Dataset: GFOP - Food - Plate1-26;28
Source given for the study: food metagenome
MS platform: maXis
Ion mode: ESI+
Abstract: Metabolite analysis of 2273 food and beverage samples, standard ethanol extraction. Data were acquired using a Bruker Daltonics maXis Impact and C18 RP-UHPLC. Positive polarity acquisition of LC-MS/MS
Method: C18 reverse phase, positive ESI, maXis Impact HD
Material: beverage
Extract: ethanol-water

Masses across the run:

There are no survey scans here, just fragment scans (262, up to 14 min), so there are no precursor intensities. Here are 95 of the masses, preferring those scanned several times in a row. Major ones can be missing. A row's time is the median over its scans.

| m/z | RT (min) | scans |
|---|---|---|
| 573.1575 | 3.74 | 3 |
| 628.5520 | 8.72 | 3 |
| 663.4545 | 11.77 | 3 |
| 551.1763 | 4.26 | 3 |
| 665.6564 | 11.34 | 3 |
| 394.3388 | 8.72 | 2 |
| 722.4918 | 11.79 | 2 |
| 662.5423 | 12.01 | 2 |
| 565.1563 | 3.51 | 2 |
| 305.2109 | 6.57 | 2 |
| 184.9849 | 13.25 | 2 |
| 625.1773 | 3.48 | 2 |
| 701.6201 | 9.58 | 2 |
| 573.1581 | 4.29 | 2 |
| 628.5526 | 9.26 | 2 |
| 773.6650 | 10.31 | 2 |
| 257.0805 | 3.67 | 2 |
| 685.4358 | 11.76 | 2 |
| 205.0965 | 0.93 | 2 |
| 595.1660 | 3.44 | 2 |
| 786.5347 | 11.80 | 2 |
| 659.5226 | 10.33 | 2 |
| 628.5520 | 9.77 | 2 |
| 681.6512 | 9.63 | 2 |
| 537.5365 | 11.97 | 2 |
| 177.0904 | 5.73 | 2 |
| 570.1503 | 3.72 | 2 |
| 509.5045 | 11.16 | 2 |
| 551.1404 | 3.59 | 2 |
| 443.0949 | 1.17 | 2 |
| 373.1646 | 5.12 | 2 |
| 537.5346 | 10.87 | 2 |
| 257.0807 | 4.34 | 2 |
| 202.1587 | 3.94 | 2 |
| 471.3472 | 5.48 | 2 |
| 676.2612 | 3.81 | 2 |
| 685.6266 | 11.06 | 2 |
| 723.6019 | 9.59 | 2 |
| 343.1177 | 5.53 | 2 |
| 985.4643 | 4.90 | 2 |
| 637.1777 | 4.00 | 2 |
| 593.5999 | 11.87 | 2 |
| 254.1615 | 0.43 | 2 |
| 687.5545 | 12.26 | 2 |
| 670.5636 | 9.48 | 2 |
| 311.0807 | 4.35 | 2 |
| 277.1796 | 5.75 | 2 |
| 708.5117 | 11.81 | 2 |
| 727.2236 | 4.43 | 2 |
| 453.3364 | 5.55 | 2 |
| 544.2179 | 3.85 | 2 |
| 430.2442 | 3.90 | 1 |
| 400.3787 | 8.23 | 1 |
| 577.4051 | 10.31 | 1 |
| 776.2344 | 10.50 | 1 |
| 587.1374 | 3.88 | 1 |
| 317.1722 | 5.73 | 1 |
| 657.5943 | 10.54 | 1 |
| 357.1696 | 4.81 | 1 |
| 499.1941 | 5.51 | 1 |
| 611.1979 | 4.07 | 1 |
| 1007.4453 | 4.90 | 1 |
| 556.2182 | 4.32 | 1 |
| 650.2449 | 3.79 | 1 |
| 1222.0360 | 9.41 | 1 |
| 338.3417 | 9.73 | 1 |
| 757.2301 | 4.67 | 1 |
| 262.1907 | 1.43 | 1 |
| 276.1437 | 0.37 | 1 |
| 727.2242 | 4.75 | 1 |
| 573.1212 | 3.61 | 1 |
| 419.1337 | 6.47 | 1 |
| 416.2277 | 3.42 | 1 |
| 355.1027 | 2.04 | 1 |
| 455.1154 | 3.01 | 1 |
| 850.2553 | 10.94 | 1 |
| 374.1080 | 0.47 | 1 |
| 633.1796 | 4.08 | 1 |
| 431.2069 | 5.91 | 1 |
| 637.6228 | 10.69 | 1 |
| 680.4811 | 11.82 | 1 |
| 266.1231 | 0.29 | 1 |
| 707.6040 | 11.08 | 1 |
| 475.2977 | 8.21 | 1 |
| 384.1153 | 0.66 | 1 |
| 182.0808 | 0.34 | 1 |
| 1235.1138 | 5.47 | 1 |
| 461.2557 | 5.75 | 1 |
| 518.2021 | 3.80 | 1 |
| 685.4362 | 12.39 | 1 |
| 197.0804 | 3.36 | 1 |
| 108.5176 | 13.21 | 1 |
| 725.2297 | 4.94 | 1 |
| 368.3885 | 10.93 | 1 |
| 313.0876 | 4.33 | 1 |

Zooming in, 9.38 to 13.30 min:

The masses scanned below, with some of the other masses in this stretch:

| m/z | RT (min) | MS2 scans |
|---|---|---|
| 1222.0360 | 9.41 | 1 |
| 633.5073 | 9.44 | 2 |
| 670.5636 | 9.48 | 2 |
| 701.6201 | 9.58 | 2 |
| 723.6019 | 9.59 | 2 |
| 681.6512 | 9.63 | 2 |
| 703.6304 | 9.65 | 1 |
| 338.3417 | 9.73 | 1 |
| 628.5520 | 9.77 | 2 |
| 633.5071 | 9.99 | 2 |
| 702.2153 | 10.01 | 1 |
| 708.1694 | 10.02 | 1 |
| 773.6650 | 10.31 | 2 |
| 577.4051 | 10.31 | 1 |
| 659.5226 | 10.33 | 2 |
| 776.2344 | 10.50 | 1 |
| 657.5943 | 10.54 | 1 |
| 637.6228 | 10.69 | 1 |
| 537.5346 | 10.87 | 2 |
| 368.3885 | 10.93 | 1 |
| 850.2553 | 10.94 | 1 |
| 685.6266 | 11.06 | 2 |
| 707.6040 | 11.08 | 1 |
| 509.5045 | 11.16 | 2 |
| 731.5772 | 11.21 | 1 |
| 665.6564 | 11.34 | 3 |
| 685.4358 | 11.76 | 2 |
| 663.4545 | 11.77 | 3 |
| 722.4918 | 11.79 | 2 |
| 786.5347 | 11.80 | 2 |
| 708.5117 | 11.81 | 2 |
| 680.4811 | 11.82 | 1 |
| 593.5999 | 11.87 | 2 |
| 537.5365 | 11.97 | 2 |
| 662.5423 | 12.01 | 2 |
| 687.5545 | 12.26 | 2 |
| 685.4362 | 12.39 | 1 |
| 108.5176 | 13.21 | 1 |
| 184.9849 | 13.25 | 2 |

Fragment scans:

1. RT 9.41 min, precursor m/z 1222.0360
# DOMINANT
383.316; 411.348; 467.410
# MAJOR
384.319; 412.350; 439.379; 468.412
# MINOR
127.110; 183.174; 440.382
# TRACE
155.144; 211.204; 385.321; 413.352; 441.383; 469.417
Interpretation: Tentative composition C74H141O12+.
Peak formulas, by exact mass: 467.410 C29H55O4+ | 439.379 C27H51O4+ | 411.348 C25H47O4+ | 383.316 C23H43O4+ | 183.174 C12H23O+

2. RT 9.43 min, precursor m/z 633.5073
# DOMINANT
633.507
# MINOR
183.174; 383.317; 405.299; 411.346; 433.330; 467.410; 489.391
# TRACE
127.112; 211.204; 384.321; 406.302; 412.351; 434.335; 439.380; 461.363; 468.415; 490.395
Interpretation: Ion C37H70NaO6+, likely [M+Na]+ of C37H70O6; structure open. Likely class: Glycerolipids.
Peak formulas, by exact mass: 633.507 C37H70NaO6+ precursor | 489.391 C29H54NaO4+ | 467.410 C29H55O4+ | 433.330 C25H46NaO4+ | 411.346 C25H47O4+ | 383.317 C23H43O4+ | 211.204 C14H27O+ | 183.174 C12H23O+ | 127.112 C8H15O+

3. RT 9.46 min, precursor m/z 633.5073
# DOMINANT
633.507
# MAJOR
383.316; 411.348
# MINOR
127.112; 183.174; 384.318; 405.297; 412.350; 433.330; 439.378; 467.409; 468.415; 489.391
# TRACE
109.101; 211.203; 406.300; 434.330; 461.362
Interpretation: Ion C37H70NaO6+, likely [M+Na]+ of C37H70O6; structure open. Likely class: Glycerolipids.
Peak formulas, by exact mass: 633.507 C37H70NaO6+ precursor | 489.391 C29H54NaO4+ | 467.409 C29H55O4+ | 439.378 C27H51O4+ | 433.330 C25H46NaO4+ | 411.348 C25H47O4+ | 405.297 C23H42NaO4+ | 383.316 C23H43O4+ | 183.174 C12H23O+ | 127.112 C8H15O+ | 109.101 C8H13+

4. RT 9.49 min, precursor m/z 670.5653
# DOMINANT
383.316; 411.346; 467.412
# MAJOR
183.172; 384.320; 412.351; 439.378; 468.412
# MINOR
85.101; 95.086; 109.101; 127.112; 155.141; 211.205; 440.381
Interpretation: Ion C39H76NO7+, likely [M+NH4]+ of C39H72O7; structure open. Likely class: Glycerolipids.
Peak formulas, by exact mass: 439.378 C27H51O4+ | 411.346 C25H47O4+ | 383.316 C23H43O4+ | 211.205 C14H27O+ | 127.112 C8H15O+ | 109.101 C8H13+ | 95.086 C7H11+ | 85.101 C6H13+

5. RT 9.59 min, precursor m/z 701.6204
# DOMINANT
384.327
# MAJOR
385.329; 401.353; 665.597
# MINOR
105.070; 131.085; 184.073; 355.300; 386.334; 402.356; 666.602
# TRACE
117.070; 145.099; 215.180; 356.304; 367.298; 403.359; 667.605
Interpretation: Tentative composition C44H81N2O4+. Likely class: Fatty Acyls.
Peak formulas, by exact mass: 665.597 C44H77N2O2+ (2 H2O lost) | 401.353 C26H45N2O+ | 384.327 C26H42NO+ | 355.300 C25H39O+ | 131.085 C10H11+ | 105.070 C8H9+
Chance of each structure for C44H80N2O4 [M+H]+: CCCCCCC(O)CCCCCCCCCCC(=O)NCc1cccc(CNC(=O)CCCCCCCCCCC(O)CCCCCC)c1 0.28 | CCCCCCC(O)CCCCCCCCCCC(=O)NCc1ccc(CNC(=O)CCCCCCCCCCC(O)CCCCCC)cc1 0.17 | CCCCCCCC(O)CCCCCCCCCC(=O)NCc1cccc(CNC(=O)CCCCCCCCCC(O)CCCCCCC)c1 0.03 | none of these 0.52

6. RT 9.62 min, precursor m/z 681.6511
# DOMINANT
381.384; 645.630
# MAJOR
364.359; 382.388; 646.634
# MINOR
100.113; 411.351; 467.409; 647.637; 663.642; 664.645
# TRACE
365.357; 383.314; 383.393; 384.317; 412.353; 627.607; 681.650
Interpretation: [M+H]+ of C42H84N2O4; a weak lead is CCCCCCC(O)CCCCCCCCCCC(=O)NCCCCCCNC(=O)CCCCCCCCCCC(O)CCCCCC or something close to it. Likely class: Fatty Acyls.
Peak formulas, by exact mass: 681.650 C42H85N2O4+ precursor | 663.642 C42H83N2O3+ (H2O lost) | 645.630 C42H81N2O2+ (2 H2O lost) | 467.409 C29H55O4+ | 381.384 C24H49N2O+ | 100.113 C6H14N+

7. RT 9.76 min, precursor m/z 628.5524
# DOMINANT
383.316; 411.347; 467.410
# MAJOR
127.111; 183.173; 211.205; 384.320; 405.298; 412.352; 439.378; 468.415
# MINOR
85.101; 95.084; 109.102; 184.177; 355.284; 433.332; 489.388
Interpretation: Level 3: TG 34:0 | C37H70O6 | [M+NH4]+. Sum composition; the individual chains are not resolved.
Peak formulas, by exact mass: 467.410 C29H55O4+ | 439.378 C27H51O4+ | 411.347 C25H47O4+ | 383.316 C23H43O4+ | 355.284 C21H39O4+ | 211.205 C14H27O+ | 183.173 C12H23O+ | 127.111 C8H15O+ | 109.102 C8H13+ | 85.101 C6H13+

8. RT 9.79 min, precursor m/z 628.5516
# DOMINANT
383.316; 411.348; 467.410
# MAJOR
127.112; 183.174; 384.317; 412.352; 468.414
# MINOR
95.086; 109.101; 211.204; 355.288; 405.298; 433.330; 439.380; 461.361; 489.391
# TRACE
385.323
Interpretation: Lipid: TG 34:0 (C37H70O6, [M+NH4]+).
Peak formulas, by exact mass: 467.410 C29H55O4+ | 411.348 C25H47O4+ | 383.316 C23H43O4+ | 211.204 C14H27O+ | 183.174 C12H23O+ | 127.112 C8H15O+ | 109.101 C8H13+ | 95.086 C7H11+

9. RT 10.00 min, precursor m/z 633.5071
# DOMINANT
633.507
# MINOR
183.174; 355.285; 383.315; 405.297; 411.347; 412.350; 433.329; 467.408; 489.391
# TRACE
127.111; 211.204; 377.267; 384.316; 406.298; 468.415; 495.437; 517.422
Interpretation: Ion C37H70NaO6+, likely [M+Na]+ of C37H70O6; structure open. Likely class: Glycerolipids.
Peak formulas, by exact mass: 633.507 C37H70NaO6+ precursor | 517.422 C31H58NaO4+ | 489.391 C29H54NaO4+ | 433.329 C25H46NaO4+ | 411.347 C25H47O4+ | 405.297 C23H42NaO4+ | 383.315 C23H43O4+ | 377.267 C21H38NaO4+ | 355.285 C21H39O4+ | 183.174 C12H23O+ | 127.111 C8H15O+

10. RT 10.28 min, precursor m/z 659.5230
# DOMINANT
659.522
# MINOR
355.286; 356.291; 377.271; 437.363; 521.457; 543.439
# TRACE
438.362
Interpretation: Ion C39H72NaO6+, likely [M+Na]+ of C39H72O6; structure open. Likely class: Glycerolipids.
Peak formulas, by exact mass: 659.522 C39H72NaO6+ precursor | 543.439 C33H60NaO4+ | 521.457 C33H61O4+ | 437.363 C27H49O4+

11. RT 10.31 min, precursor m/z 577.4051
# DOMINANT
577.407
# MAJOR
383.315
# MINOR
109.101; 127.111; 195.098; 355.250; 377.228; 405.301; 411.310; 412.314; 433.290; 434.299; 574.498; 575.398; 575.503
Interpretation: Tentative composition C32H58NaO7+. This scan alone may not settle the call.
Peak formulas, by exact mass: 577.407 C32H58NaO7+ precursor | 433.290 C24H42NaO5+ | 411.310 C24H43O5+ | 405.301 C25H41O4+ | 383.315 C23H43O4+ | 377.228 C20H34NaO5+ | 195.098 C9H16NaO3+ | 127.111 C8H15O+ | 109.101 C8H13+

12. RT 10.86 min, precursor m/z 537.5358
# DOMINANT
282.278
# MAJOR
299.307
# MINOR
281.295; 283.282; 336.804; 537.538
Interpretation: [M+H]+ of C34H68N2O2; a weak lead is N-[2-(hexadecanoylamino)ethyl]hexadecanamide, CCCCCCCCCCCCCCCC(=O)NCCNC(=O)CCCCCCCCCCCCCCC or something close to it. Likely class: Fatty Acyls.
Peak formulas, by exact mass: 537.538 C34H69N2O2+ precursor | 282.278 C18H36NO+ | 281.295 C18H37N2+

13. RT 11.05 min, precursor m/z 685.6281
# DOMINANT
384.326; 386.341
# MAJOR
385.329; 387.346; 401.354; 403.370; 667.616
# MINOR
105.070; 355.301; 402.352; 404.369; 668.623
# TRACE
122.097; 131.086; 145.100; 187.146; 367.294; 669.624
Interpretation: Tentative composition C44H81N2O3+.
Peak formulas, by exact mass: 668.623 C44H80N2O2+• | 401.354 C26H45N2O+ | 386.341 C26H44NO+ | 384.326 C26H42NO+ | 105.070 C8H9+
Chance of each structure for C44H80N2O3 [M+H]+: CCCCCCCCCCCCCCCCCC(=O)NCc1cccc(CNC(=O)CCCCCCCCCCC(O)CCCCCC)c1 0.26 | none of these 0.74

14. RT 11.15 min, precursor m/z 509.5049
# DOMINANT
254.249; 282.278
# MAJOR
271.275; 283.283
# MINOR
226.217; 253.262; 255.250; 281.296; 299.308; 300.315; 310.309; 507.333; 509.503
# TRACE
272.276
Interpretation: [M+H]+ of C32H64N2O2; a weak lead is N-[2-(tetradecanoylamino)ethyl]hexadecanamide, CCCCCCCCCCCCCCCC(=O)NCCNC(=O)CCCCCCCCCCCCC or something close to it. Likely class: Fatty Acyls.
Peak formulas, by exact mass: 509.503 C32H65N2O2+ precursor | 310.309 C20H40NO+ | 282.278 C18H36NO+ | 281.296 C18H37N2+ | 271.275 C16H35N2O+ | 254.249 C16H32NO+ | 253.262 C16H33N2+ | 226.217 C14H28NO+

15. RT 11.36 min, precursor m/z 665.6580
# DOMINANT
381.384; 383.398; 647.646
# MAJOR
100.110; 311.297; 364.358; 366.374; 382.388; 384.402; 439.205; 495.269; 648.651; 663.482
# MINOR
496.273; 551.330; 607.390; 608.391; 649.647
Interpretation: Mass differences fit H2O to 647.646. Ranked ion formulas (unconfirmed): C42H85N2O3+ 0.83. If right, neutral C42H84N2O3, [M+H]+. Assuming C42H85N2O3+: fragment formulas: 647.646 C42H83N2O2+, 383.398 C24H51N2O+, 381.384 C24H49N2O+, 366.374 C24H48NO+, 364.358 C24H46NO+.

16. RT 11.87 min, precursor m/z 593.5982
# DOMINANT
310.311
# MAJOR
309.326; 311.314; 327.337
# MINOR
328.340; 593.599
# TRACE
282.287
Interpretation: Likely CCCCCCCCCCCCCCCCCC(=O)NCCNC(=O)CCCCCCCCCCCCCCCCC or a close isomer (C38H76N2O2, [M+H]+). Likely class: Fatty Acyls.
Peak formulas, by exact mass: 593.599 C38H77N2O2+ precursor | 327.337 C20H43N2O+ | 310.311 C20H40NO+ | 309.326 C20H41N2+

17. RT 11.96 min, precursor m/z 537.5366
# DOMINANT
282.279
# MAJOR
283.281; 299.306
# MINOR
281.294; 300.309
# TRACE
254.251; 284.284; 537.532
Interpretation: [M+H]+ of C34H68N2O2; a weak lead is N-[2-(hexadecanoylamino)ethyl]hexadecanamide, CCCCCCCCCCCCCCCC(=O)NCCNC(=O)CCCCCCCCCCCCCCC or something close to it. Likely class: Fatty Acyls.
Peak formulas, by exact mass: 537.532 C34H69N2O2+ precursor | 299.306 C18H39N2O+ | 282.279 C18H36NO+ | 281.294 C18H37N2+

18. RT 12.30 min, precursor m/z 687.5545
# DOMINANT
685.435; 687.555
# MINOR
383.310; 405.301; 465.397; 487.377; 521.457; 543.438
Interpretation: Composition C41H76NaO6+; not identified further.

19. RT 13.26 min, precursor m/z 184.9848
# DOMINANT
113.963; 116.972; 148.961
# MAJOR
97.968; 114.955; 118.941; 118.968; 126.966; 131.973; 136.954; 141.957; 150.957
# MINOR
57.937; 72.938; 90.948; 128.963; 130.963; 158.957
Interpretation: Reads as inorganic or metal-containing ion.

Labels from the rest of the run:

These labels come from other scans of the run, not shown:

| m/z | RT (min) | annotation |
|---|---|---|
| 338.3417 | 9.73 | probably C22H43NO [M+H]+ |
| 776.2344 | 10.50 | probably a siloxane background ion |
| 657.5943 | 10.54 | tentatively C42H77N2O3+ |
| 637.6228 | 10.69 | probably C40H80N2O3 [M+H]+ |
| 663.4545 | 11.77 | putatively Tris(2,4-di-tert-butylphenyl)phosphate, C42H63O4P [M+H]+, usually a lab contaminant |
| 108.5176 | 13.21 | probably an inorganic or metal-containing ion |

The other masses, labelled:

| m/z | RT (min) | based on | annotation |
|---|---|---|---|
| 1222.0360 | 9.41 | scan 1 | tentatively C74H141O12+ |
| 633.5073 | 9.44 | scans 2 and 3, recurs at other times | probably C37H70O6 [M+Na]+ (perhaps background, or a peak's tail) |
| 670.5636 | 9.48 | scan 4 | probably C39H72O7 [M+NH4]+ |
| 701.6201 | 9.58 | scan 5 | tentatively C44H81N2O4+ |
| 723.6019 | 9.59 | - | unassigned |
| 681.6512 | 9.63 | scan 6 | tentatively CCCCCCC(O)CCCCCCCCCCC(=O)NCCCCCCNC(=O)CCCCCCCCCCC(O)CCCCCC or an isomer, C42H84N2O4 [M+H]+, usually a lab contaminant |
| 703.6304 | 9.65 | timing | probably [M+Na]+ of the molecule that gives 681.6512 (C42H84N2O4), usually a lab contaminant |
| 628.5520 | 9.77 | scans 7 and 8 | TG 34:0, C37H70O6 [M+NH4]+ |
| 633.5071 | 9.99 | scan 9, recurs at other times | probably C37H70O6 [M+Na]+ (perhaps background, or a peak's tail) |
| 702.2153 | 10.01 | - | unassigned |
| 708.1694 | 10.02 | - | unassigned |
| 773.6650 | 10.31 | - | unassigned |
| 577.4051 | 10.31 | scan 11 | tentatively C32H58NaO7+ |
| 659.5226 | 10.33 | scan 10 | probably C39H72O6 [M+Na]+ |
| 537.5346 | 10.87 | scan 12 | tentatively N-[2-(hexadecanoylamino)ethyl]hexadecanamide or an isomer, C34H68N2O2 [M+H]+, usually a lab contaminant |
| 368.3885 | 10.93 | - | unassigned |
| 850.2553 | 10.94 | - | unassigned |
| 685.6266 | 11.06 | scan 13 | tentatively C44H81N2O3+ |
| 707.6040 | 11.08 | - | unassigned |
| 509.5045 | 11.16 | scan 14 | tentatively N-[2-(tetradecanoylamino)ethyl]hexadecanamide or an isomer, C32H64N2O2 [M+H]+, usually a lab contaminant |
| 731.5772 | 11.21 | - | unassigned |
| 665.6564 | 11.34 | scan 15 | unassigned |
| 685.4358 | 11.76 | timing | probably [M+Na]+ of the molecule that gives 663.4545 (putatively Tris(2,4-di-tert-butylphenyl)phosphate), usually a lab contaminant |
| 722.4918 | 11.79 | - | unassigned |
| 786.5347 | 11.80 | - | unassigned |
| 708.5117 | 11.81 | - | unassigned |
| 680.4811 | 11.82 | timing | probably [M+NH4]+ of the molecule that gives 663.4545 (putatively Tris(2,4-di-tert-butylphenyl)phosphate), usually a lab contaminant |
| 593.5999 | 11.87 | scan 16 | likely CCCCCCCCCCCCCCCCCC(=O)NCCNC(=O)CCCCCCCCCCCCCCCCC or an isomer, C38H76N2O2 [M+H]+, usually a lab contaminant |
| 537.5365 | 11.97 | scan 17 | tentatively N-[2-(hexadecanoylamino)ethyl]hexadecanamide or an isomer, C34H68N2O2 [M+H]+, usually a lab contaminant |
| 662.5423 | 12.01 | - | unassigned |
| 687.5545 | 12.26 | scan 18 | probably C41H76NaO6+ |
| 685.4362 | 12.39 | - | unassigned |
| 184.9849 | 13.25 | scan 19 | probably an inorganic or metal-containing ion |

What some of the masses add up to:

- At 9.63 min, 2 masses probably come from one molecule, tentatively CCCCCCC(O)CCCCCCCCCCC(=O)NCCCCCCNC(=O)CCCCCCCCCCC(O)CCCCCC or an isomer (C42H84N2O4), usually a lab contaminant: 681.6512 [M+H]+ and 703.6304 [M+Na]+.
- At 11.77 min, 3 masses probably come from one molecule, putatively Tris(2,4-di-tert-butylphenyl)phosphate (C42H63O4P), usually a lab contaminant: 663.4545 [M+H]+, 685.4358 [M+Na]+ and 680.4811 [M+NH4]+.